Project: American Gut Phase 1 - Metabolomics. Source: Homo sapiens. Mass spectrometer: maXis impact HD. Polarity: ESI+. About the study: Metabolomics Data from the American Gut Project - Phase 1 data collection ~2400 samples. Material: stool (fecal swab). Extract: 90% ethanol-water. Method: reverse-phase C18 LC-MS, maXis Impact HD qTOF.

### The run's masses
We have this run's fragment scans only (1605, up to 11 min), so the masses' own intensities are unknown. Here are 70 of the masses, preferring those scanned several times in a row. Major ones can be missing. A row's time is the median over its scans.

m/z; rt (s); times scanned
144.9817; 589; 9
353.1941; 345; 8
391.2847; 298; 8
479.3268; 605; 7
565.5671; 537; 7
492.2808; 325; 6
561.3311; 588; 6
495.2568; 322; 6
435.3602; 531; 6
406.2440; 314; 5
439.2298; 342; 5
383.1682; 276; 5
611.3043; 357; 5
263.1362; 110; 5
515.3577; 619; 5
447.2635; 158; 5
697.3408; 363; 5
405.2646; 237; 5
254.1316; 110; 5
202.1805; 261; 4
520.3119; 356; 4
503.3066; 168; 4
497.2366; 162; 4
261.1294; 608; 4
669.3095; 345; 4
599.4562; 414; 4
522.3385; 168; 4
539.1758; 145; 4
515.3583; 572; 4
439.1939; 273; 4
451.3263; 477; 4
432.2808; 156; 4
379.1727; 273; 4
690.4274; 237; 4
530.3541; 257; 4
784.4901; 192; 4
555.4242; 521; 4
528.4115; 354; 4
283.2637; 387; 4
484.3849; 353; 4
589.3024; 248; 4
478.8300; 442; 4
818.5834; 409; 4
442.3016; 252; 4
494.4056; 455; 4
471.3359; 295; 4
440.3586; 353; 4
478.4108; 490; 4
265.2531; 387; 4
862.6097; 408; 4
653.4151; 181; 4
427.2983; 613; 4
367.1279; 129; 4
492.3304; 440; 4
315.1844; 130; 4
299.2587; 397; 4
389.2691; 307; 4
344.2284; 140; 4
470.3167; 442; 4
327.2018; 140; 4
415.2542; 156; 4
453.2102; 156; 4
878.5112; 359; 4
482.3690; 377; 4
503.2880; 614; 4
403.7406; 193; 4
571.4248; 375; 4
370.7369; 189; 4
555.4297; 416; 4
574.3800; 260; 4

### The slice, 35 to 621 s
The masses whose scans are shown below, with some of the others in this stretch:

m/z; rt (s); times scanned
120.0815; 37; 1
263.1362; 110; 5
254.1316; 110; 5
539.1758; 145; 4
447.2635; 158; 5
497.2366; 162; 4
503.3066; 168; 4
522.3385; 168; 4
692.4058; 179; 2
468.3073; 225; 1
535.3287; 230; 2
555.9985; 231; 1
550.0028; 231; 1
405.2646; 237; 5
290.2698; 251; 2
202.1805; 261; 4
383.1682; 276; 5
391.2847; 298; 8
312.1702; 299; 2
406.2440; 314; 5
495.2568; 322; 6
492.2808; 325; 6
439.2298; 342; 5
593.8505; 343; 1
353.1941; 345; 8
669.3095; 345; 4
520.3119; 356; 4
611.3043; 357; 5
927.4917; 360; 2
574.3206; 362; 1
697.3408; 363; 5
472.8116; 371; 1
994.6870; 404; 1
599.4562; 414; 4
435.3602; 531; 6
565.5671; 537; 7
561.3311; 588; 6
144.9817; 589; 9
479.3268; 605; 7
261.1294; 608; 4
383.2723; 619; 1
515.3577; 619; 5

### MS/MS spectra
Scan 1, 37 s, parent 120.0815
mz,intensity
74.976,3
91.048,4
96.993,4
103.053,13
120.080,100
The ion is C8H10N+. This scan alone may not settle the call.
Peak formulas, by exact mass:
120.080 C8H10N+ (precursor)
103.053 C8H7+ loss of NH3

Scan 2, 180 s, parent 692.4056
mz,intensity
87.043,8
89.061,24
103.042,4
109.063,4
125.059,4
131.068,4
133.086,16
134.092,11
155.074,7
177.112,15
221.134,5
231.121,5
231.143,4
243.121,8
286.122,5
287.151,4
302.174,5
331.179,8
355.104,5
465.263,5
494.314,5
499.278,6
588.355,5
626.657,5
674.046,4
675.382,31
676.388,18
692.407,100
The ion is C30H62NO16+. This scan alone may not settle the call.

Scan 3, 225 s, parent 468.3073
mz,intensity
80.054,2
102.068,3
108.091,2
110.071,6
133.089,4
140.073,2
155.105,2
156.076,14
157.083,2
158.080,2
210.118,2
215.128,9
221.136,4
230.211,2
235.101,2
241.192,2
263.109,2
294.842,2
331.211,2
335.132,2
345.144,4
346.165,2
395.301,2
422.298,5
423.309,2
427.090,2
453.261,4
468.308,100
Tentative composition C24H42N3O6+. This scan alone may not settle the call.
Peak formulas, by exact mass:
468.308 C24H42N3O6+ (precursor)
423.309 C23H41N3O4+•
422.298 C23H40N3O4+ loss of CH2O2
331.211 C17H31O6+ loss of C7H11N3
230.211 C13H28NO2+
215.128 C11H19O4+
156.076 C6H10N3O2+
110.071 C5H8N3+

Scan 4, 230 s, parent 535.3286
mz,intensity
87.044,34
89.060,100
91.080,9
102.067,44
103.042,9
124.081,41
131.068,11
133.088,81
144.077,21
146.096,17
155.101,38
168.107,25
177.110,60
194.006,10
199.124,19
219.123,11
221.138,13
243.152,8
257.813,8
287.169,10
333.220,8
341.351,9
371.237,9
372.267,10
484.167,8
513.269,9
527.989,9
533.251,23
Small ions: 146.096 C10H12N+, 89.060 C4H9O2+, 87.044 C4H7O2+. Often a marker: 89.060 (polyethylene glycol unit); isomers are possible.

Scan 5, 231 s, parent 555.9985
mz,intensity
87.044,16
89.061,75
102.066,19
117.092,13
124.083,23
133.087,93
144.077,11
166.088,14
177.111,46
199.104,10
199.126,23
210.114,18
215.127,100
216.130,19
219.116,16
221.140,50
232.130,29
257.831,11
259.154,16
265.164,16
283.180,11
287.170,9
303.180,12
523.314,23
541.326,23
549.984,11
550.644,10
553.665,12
Small ions: 117.092 C6H13O2+, 87.044 C4H7O2+.

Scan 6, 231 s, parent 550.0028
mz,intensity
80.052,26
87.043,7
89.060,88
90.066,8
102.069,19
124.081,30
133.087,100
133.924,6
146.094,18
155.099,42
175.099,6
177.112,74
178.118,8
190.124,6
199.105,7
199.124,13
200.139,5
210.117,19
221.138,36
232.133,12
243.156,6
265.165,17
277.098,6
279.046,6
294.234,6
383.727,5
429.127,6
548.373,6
Small ions: 89.060 C4H9O2+, 87.043 C4H7O2+. Often a marker: 89.060 (polyethylene glycol unit); isomers are possible.

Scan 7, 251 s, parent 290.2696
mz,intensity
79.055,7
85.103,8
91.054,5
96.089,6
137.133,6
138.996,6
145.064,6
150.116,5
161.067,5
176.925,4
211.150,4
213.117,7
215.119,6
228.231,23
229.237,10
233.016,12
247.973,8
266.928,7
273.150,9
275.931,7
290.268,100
Tentative composition C16H36NO3+. This scan alone may not settle the call.

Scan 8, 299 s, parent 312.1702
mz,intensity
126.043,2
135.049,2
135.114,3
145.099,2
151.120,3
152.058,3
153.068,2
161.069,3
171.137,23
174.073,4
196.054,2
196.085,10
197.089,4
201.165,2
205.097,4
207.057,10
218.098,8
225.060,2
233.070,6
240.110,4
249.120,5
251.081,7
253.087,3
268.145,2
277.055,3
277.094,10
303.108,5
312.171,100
Tentative composition C18H22N3O2+.

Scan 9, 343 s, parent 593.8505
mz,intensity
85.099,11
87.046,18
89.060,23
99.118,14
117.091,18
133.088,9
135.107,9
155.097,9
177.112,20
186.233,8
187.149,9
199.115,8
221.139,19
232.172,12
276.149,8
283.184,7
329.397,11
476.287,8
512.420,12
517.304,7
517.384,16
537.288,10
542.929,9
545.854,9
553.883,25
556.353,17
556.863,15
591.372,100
Small ions: 117.091 C6H13O2+, 89.060 C4H9O2+. Often a marker: 89.060 (polyethylene glycol unit); isomers are possible.

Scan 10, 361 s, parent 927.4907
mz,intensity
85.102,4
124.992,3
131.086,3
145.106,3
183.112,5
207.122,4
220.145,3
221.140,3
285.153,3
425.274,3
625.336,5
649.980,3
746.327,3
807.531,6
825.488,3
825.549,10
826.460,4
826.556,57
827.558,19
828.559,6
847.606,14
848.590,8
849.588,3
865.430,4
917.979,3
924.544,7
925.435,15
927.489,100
Small ions: 131.086 C10H11+, 85.102 C6H13+.

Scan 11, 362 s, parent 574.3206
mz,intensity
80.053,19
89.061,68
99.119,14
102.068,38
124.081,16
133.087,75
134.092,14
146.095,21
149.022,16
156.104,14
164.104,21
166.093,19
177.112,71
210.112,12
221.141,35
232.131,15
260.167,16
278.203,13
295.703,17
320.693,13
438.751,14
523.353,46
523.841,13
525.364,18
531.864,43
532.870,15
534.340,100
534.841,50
Small ions: 146.095 C10H12N+.

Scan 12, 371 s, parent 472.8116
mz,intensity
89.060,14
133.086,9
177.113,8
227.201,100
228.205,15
Small ions: 89.060 C4H9O2+.

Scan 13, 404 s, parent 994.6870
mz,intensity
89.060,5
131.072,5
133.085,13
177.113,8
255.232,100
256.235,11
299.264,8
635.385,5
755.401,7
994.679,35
Tentatively CCCCCCCCCCCCCC(=O)OCCOCCOCCOCCOCCOCCOCCOCCOCCOCCOCCOCCOCCOCCOCCOCCOCCO or a related isomer (C48H96O19, [M+NH4]+).
Peak formulas, by exact mass:
994.679 C48H100NO19+ (precursor)
635.385 C28H59O15+
255.232 C16H31O2+
89.060 C4H9O2+

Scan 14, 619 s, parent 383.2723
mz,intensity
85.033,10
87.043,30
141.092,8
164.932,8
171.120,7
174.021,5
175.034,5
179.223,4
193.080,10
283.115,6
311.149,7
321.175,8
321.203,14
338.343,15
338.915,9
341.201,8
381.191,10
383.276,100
Small ions: 141.092 C8H13O2+, 87.043 C4H7O2+.

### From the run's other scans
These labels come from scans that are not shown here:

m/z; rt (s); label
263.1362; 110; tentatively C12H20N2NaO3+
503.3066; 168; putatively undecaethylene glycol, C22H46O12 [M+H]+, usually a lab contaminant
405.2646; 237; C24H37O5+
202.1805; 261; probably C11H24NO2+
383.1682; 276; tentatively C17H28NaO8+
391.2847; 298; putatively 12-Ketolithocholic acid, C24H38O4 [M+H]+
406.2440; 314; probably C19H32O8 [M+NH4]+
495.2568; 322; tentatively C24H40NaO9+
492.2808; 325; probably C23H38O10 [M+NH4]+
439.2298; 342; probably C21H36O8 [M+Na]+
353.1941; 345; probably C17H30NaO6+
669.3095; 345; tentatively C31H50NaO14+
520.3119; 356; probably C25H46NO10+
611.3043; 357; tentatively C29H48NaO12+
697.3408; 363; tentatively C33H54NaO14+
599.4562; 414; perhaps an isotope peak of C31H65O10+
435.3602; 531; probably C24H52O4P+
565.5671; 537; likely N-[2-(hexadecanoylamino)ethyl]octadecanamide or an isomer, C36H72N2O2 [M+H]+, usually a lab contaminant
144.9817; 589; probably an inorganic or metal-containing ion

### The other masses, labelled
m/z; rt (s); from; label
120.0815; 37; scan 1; probably C8H10N+
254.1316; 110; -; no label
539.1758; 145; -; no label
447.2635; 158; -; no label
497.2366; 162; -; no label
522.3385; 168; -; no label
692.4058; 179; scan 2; probably C30H62NO16+, in a PEG-type series, so probably a contaminant
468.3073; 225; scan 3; tentatively C24H42N3O6+
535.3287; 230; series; probably an ethoxylated polymer, one of a series 44.026 Da apart in neutral mass
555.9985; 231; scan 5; no label
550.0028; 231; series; probably an ethoxylated polymer, one of a series 44.026 Da apart in neutral mass
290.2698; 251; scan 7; tentatively C16H36NO3+
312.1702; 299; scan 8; tentatively C18H22N3O2+
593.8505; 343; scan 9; no label
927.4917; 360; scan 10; no label
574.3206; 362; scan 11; no label
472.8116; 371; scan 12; no label
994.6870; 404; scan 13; tentatively CCCCCCCCCCCCCC(=O)OCCOCCOCCOCCOCCOCCOCCOCCOCCOCCOCCOCCOCCOCCOCCOCCOCCO or an isomer, C48H96O19 [M+NH4]+, usually a lab contaminant
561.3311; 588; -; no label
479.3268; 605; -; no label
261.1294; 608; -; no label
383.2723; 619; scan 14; no label
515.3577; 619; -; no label